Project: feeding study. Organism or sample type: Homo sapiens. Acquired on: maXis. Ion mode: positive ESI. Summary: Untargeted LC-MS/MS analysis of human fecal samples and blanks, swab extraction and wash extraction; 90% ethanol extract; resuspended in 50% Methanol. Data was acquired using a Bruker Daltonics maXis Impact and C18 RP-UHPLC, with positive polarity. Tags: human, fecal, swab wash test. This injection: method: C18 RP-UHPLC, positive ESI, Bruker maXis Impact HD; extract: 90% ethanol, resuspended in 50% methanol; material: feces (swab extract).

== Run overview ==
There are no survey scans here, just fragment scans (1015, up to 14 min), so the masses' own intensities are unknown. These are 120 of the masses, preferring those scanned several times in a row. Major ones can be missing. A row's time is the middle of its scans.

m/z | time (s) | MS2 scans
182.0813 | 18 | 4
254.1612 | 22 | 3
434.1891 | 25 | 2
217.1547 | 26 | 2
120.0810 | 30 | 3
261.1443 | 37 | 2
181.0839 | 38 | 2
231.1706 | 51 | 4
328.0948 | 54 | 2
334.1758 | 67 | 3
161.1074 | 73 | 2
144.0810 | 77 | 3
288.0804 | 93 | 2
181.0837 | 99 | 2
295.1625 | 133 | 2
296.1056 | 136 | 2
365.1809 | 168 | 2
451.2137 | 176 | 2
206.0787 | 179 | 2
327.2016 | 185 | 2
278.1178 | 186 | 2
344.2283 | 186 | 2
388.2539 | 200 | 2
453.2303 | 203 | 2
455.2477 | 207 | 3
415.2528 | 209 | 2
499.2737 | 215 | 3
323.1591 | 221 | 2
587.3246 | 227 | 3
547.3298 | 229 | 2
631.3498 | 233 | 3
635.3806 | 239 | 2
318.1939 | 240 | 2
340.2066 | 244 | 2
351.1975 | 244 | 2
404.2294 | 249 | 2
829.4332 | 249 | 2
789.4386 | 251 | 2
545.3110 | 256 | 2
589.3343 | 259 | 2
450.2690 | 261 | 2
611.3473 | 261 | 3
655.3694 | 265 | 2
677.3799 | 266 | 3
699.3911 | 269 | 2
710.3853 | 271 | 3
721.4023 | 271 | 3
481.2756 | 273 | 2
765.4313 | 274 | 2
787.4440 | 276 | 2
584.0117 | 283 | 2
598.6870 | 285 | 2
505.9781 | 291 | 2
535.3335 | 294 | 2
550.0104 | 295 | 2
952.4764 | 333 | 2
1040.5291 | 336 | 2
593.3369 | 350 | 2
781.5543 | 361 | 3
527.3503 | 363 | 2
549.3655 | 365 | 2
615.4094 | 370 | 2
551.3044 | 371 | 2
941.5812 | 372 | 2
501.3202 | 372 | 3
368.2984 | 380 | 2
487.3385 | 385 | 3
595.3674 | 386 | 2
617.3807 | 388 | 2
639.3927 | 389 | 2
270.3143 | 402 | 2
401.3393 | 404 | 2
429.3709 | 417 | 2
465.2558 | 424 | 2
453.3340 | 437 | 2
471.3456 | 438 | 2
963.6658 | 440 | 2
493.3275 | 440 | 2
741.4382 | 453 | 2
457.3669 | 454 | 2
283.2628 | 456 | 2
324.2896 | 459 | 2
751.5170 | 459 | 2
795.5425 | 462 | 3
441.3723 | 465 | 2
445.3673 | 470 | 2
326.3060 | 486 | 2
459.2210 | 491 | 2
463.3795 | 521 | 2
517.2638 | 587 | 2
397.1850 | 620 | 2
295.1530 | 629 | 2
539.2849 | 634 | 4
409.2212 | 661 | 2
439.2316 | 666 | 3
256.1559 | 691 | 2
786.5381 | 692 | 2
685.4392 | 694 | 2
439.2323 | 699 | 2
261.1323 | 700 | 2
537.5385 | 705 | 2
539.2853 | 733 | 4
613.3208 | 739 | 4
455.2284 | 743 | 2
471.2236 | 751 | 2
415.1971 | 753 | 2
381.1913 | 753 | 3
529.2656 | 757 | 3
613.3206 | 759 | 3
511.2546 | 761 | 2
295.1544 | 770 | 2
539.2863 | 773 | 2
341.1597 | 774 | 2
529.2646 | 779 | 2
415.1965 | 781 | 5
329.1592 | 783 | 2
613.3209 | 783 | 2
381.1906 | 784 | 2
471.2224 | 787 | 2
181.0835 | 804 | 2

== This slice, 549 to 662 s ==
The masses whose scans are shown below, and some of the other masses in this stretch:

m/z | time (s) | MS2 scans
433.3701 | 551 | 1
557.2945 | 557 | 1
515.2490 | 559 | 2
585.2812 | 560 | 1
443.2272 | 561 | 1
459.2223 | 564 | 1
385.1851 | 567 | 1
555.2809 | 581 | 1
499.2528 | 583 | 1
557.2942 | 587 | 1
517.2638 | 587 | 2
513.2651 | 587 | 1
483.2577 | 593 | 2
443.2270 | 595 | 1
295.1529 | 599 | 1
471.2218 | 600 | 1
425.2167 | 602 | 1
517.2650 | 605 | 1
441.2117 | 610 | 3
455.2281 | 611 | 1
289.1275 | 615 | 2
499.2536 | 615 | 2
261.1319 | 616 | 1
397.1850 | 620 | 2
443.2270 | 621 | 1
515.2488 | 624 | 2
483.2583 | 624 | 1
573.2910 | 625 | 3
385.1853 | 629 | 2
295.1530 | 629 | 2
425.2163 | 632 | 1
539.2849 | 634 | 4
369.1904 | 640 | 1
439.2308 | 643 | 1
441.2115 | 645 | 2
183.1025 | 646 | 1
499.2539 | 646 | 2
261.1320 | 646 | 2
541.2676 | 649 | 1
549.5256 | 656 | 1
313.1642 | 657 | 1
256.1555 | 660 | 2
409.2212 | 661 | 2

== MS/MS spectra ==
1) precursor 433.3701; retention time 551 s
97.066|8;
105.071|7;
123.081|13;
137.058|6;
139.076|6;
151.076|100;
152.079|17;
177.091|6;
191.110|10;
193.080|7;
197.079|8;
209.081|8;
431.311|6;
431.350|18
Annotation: Likely formula C28H48O3 ([M+H]+, ion C28H49O3+). A better scan would help confirm this.
Fragment ions: m/z 177.091 C11H13O2+; m/z 151.076 C9H11O2+; m/z 139.076 C8H11O2+; m/z 123.081 C8H11O+; m/z 105.071 C8H9+; m/z 97.066 C6H9O+
Structure candidates for C28H48O3 [M+H]+, most likely first: 13'-Hydroxy-gamma-tocopherol, Cc1c(O)cc2c(c1C)OC(C)(CCCC(C)CCCC(C)CCCC(C)CO)CC2 0.23; Cc1cc(O)c(C)c2c1OC(C)(CCCC(C)CCCC(C)CCCC(C)CO)CC2 (in silico) 0.03; other 0.74

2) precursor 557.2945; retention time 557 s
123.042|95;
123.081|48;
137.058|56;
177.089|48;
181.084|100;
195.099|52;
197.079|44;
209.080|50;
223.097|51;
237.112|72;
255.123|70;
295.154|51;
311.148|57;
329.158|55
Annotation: Candidate ion formulas, none certain: C26H46NaO11+, score 0.09.

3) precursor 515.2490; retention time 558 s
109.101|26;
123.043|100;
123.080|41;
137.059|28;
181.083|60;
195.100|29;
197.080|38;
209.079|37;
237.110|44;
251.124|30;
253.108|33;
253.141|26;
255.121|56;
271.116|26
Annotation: Best ion formula, uncertain: C21H35N6O9+. This spectrum alone may not be enough to confirm it.
Fragment ions: m/z 137.059 C8H9O2+; m/z 123.080 C8H11O+; m/z 109.101 C8H13+

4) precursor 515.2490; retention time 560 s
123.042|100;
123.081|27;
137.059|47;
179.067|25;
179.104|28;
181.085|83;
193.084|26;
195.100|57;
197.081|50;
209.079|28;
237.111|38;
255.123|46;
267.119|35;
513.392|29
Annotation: No confident match or formula.

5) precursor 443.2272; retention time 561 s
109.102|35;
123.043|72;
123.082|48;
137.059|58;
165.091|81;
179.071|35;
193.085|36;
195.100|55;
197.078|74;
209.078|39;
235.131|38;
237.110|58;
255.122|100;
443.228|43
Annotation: Best ion formula, uncertain: C20H36NaO9+. A better scan would help confirm this.
Fragment ions: m/z 443.228 C20H36NaO9+ (precursor); m/z 209.078 C9H14NaO4+; m/z 197.078 C8H14NaO4+; m/z 179.071 C10H11O3+; m/z 165.091 C10H13O2+; m/z 109.102 C8H13+

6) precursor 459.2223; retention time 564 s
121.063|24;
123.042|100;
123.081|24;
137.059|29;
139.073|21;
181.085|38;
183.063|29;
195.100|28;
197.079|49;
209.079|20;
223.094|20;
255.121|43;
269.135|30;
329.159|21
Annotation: Reads as magnesium adduct ion (MgC16H38N3O8Cl+).

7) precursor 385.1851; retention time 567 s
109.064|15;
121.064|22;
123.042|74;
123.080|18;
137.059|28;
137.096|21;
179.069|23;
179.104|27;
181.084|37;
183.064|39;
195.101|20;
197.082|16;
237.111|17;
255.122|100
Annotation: Unknown.

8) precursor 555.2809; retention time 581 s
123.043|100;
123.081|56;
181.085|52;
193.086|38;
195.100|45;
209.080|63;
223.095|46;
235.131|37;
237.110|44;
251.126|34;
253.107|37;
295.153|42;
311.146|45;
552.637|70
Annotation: Unassigned.

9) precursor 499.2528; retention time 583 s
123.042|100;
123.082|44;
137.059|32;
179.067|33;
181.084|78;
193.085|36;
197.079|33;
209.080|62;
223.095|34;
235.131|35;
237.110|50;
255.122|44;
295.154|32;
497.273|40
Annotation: No annotation.

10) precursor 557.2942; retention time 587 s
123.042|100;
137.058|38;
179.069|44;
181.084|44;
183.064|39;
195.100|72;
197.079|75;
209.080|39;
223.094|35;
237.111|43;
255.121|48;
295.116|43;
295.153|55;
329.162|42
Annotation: Candidate ion formulas, none certain: C26H46NaO11+, score 0.11.

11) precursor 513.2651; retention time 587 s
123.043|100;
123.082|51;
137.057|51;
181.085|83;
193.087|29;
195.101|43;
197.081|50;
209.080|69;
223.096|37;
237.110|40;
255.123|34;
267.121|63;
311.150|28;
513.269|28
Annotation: Candidate ion formulas, none certain: C24H42NaO10+, score 0.14.

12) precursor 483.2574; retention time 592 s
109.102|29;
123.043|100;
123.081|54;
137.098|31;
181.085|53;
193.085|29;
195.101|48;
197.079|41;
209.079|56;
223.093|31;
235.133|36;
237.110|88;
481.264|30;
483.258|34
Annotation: Small ions: 137.098 C9H13O+, 109.102 C8H13+. Candidate ion formulas, none certain: C23H40NaO9+, score 0.11.

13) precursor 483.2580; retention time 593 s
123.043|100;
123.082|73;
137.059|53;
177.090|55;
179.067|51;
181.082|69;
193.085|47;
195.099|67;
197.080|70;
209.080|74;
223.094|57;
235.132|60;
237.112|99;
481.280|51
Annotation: Small ions: 123.082 C8H11O+.

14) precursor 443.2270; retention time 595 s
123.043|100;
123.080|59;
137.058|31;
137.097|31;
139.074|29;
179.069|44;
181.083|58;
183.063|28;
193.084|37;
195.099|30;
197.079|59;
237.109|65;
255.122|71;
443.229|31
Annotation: Likely formula C20H36O9 ([M+Na]+, ion C20H36NaO9+).
Fragment ions: m/z 443.229 C20H36NaO9+ (precursor); m/z 237.109 C11H18NaO4+; m/z 197.079 C8H14NaO4+; m/z 195.099 C9H16NaO3+; m/z 183.063 C7H12NaO4+; m/z 181.083 C8H14NaO3+; m/z 137.097 C9H13O+; m/z 123.080 C8H11O+

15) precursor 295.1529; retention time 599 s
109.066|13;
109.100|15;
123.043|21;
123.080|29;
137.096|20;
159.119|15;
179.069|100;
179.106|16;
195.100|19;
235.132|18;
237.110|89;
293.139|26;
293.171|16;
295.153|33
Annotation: Best ion formula, uncertain: C14H24NaO5+. A better scan would help confirm this.
Fragment ions: m/z 295.153 C14H24NaO5+ (precursor); m/z 179.069 C8H12NaO3+; m/z 137.096 C9H13O+; m/z 123.080 C8H11O+; m/z 109.066 C7H9O+

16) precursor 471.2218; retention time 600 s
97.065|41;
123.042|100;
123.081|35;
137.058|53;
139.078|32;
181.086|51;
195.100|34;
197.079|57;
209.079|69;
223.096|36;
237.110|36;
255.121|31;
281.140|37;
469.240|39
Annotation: Unassigned.

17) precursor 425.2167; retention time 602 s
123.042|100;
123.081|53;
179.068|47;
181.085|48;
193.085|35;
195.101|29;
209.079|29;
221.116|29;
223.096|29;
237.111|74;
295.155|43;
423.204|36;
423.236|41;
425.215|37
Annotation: Likely formula C20H34O8 ([M+Na]+, ion C20H34NaO8+). A better scan would help confirm this.
Fragment ions: m/z 425.215 C20H34NaO8+ (precursor); m/z 179.068 C8H12NaO3+; m/z 123.081 C8H11O+; m/z 123.042 C5H8NaO2+

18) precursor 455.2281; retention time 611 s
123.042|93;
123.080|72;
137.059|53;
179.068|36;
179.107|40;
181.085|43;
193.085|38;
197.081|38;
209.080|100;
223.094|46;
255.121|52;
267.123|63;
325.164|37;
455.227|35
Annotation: Likely formula C21H36O9 ([M+Na]+, ion C21H36NaO9+). A better scan would help confirm this.
Fragment ions: m/z 455.227 C21H36NaO9+ (precursor); m/z 223.094 C10H16NaO4+; m/z 197.081 C10H13O4+; m/z 179.107 C11H15O2+; m/z 179.068 C8H12NaO3+; m/z 123.080 C8H11O+

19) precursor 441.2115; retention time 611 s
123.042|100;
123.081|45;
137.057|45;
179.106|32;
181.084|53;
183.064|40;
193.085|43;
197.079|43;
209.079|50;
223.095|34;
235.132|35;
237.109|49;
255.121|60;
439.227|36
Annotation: Best ion formula, uncertain: C20H34NaO9+. A better scan would help confirm this.
Fragment ions: m/z 237.109 C11H18NaO4+; m/z 137.057 C6H10NaO2+; m/z 123.081 C8H11O+; m/z 123.042 C5H8NaO2+

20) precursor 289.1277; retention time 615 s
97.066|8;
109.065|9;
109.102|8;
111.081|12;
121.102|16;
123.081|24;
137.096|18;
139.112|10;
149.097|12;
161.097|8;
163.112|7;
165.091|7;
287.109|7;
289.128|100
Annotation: Precursor loses C6H12O6 to 109.065. Candidate ion formulas, none certain: C13H21O7+, score 0.75. If right, neutral C13H20O7, [M+H]+. Assuming C13H21O7+: assigned product ions: 165.091 C10H13O2+, 163.112 C11H15O+, 161.097 C11H13O+, 149.097 C10H13O+, 139.112 C9H15O+, 137.096 C9H13O+, 123.081 C8H11O+, 121.102 C9H13+, 111.081 C7H11O+, 109.102 C8H13+, 109.065 C7H9O+, 97.066 C6H9O+.

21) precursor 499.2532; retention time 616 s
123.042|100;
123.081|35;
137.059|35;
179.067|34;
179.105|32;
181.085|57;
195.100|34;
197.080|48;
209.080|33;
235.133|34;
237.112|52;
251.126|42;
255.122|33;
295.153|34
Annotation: No annotation.

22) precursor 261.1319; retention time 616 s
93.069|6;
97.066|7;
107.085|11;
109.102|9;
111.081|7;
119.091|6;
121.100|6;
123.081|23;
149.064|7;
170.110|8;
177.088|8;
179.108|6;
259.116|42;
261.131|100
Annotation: Small ions: 109.102 C8H13+. Candidate ion formulas, none certain: C16H21OS+, score 0.20.

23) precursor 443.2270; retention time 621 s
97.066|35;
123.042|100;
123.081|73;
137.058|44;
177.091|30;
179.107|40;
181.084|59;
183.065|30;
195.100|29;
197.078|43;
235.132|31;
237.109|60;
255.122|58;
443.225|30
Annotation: Best ion formula, uncertain: C20H36NaO9+. A better scan would help confirm this.
Fragment ions: m/z 443.225 C20H36NaO9+ (precursor); m/z 237.109 C11H18NaO4+; m/z 197.078 C8H14NaO4+; m/z 181.084 C8H14NaO3+; m/z 179.107 C11H15O2+; m/z 137.058 C6H10NaO2+; m/z 123.081 C8H11O+; m/z 123.042 C5H8NaO2+; m/z 97.066 C6H9O+

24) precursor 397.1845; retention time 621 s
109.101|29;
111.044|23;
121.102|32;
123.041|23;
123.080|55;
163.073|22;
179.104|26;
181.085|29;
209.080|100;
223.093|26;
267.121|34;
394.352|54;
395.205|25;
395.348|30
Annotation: Likely formula C18H30O8 ([M+Na]+, ion C18H30NaO8+). A better scan would help confirm this.
Fragment ions: m/z 223.093 C10H16NaO4+; m/z 179.104 C9H16NaO2+; m/z 163.073 C8H12NaO2+; m/z 123.080 C8H11O+; m/z 123.041 C5H8NaO2+; m/z 121.102 C9H13+; m/z 111.044 C6H7O2+; m/z 109.101 C8H13+

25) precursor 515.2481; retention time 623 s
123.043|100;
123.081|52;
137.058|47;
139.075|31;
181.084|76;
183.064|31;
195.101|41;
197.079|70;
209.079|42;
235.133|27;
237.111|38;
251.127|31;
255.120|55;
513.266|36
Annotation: Candidate ion formulas, none certain: C25H39O11+, score 0.32.

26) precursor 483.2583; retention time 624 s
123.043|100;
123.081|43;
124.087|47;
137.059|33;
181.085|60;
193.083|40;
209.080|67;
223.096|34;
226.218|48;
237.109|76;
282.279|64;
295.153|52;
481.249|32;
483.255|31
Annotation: Unknown.

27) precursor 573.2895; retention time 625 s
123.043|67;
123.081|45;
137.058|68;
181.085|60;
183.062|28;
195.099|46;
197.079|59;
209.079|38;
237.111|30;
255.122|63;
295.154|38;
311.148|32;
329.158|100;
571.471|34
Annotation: Candidate ion formulas, none certain: C26H46NaO12+, score 0.08.

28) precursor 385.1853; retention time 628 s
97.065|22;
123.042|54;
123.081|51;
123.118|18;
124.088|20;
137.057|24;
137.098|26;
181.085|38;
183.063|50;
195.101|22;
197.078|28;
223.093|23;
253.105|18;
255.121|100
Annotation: Small ions: 137.098 C9H13O+, 123.118 C9H15+. Candidate ion formulas, none certain: C20H25N4O4+, score 0.18.

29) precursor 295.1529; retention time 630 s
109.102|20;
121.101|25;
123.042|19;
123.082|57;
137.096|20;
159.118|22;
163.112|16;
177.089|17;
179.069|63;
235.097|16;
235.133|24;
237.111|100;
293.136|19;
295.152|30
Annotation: Best ion formula, uncertain: C14H24NaO5+. A better scan would help confirm this.
Fragment ions: m/z 295.152 C14H24NaO5+ (precursor); m/z 179.069 C8H12NaO3+; m/z 163.112 C11H15O+; m/z 159.118 C12H15+; m/z 137.096 C9H13O+; m/z 123.082 C8H11O+; m/z 123.042 C5H8NaO2+; m/z 121.101 C9H13+; m/z 109.102 C8H13+

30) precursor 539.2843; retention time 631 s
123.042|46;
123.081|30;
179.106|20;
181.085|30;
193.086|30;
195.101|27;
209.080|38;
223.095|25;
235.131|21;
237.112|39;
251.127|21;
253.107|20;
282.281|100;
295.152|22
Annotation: No confident match or formula.

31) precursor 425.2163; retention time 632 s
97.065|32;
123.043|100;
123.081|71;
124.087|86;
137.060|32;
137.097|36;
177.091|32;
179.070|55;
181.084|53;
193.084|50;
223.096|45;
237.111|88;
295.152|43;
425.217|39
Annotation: Likely formula C20H34O8 ([M+Na]+, ion C20H34NaO8+). A better scan would help confirm this.
Fragment ions: m/z 425.217 C20H34NaO8+ (precursor); m/z 193.084 C9H14NaO3+; m/z 181.084 C8H14NaO3+; m/z 177.091 C11H13O2+; m/z 137.097 C9H13O+; m/z 137.060 C8H9O2+; m/z 123.081 C8H11O+; m/z 97.065 C6H9O+

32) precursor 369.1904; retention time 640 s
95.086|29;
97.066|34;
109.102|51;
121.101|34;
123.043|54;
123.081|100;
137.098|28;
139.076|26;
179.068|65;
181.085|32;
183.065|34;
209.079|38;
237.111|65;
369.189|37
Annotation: Best ion formula, uncertain: C17H30NaO7+. A better scan would help confirm this.
Fragment ions: m/z 369.189 C17H30NaO7+ (precursor); m/z 237.111 C11H18NaO4+; m/z 209.079 C9H14NaO4+; m/z 183.065 C9H11O4+; m/z 179.068 C8H12NaO3+; m/z 139.076 C8H11O2+; m/z 123.081 C8H11O+; m/z 121.101 C9H13+; m/z 109.102 C8H13+; m/z 97.066 C6H9O+; m/z 95.086 C7H11+

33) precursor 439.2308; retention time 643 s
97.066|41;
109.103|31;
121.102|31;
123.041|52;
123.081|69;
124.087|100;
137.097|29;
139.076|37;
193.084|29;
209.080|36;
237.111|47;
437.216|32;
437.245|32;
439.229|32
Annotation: Small ions: 121.102 C9H13+. Candidate ion formulas, none certain: C21H36NaO8+, score 0.13.

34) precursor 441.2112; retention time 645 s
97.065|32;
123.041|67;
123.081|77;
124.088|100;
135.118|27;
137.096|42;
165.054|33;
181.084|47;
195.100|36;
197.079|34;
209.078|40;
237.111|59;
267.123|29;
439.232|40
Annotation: Small ions: 135.118 C10H15+.

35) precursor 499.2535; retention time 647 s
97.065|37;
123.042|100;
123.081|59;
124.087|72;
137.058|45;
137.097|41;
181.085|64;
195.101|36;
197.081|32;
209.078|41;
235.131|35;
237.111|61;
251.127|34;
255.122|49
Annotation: Best ion formula, uncertain: C23H40NaO10+.
Fragment ions: m/z 209.078 C9H14NaO4+; m/z 197.081 C10H13O4+; m/z 137.097 C9H13O+; m/z 137.058 C6H10NaO2+; m/z 123.081 C8H11O+; m/z 123.042 C5H8NaO2+; m/z 97.065 C6H9O+

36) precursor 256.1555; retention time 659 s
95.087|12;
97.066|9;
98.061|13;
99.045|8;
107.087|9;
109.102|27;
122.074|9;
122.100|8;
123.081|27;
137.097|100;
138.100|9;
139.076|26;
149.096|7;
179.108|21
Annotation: The ion is C13H22NO4+.
Fragment ions: m/z 179.108 C11H15O2+; m/z 149.096 C10H13O+; m/z 139.076 C8H11O2+; m/z 137.097 C9H13O+; m/z 123.081 C8H11O+; m/z 109.102 C8H13+; m/z 107.087 C8H11+; m/z 99.045 C5H7O2+; m/z 98.061 C5H8NO+; m/z 97.066 C6H9O+; m/z 95.087 C7H11+

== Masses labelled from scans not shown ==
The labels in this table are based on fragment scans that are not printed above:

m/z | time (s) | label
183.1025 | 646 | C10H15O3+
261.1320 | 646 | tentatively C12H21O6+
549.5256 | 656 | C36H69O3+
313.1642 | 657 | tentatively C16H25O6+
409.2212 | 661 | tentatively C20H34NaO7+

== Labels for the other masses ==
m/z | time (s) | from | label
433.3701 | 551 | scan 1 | probably C28H48O3 [M+H]+
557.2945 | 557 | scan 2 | not assigned
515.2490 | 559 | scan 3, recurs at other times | tentatively C21H35N6O9+ (perhaps background, or a peak's tail)
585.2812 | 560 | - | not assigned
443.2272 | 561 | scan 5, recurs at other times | tentatively C20H36NaO9+ (perhaps background, or a peak's tail)
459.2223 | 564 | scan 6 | probably a magnesium adduct ion
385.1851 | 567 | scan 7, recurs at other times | not assigned (perhaps background, or a peak's tail)
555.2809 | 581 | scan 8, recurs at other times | not assigned (perhaps background, or a peak's tail)
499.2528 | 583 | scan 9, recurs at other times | not assigned (perhaps background, or a peak's tail)
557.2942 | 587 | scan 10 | not assigned
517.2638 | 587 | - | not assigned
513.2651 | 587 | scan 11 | not assigned
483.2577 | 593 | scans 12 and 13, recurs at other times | not assigned (perhaps background, or a peak's tail)
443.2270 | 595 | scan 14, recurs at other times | probably C20H36O9 [M+Na]+ (perhaps background, or a peak's tail)
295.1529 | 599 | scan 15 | tentatively C14H24NaO5+
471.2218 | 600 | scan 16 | not assigned
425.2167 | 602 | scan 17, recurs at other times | probably C20H34O8 [M+Na]+ (perhaps background, or a peak's tail)
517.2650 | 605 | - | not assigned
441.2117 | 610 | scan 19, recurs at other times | tentatively C20H34NaO9+ (perhaps background, or a peak's tail)
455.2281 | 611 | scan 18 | probably C21H36O9 [M+Na]+
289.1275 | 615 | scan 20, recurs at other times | not assigned (perhaps background, or a peak's tail)
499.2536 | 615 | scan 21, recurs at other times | not assigned (perhaps background, or a peak's tail)
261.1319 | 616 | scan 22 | not assigned
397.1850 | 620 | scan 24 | probably C18H30O8 [M+Na]+
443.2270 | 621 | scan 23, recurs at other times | tentatively C20H36NaO9+ (perhaps background, or a peak's tail)
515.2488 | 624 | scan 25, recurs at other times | not assigned (perhaps background, or a peak's tail)
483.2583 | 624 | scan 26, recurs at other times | not assigned (perhaps background, or a peak's tail)
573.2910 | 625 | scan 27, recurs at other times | not assigned (perhaps background, or a peak's tail)
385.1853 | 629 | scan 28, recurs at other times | not assigned (perhaps background, or a peak's tail)
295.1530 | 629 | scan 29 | tentatively C14H24NaO5+
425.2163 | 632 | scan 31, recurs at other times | probably C20H34O8 [M+Na]+ (perhaps background, or a peak's tail)
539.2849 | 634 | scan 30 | not assigned
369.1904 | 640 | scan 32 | tentatively C17H30NaO7+
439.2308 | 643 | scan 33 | not assigned
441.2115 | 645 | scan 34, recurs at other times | not assigned (perhaps background, or a peak's tail)
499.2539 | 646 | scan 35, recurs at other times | tentatively C23H40NaO10+ (perhaps background, or a peak's tail)
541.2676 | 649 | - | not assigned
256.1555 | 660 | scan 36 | C13H22NO4+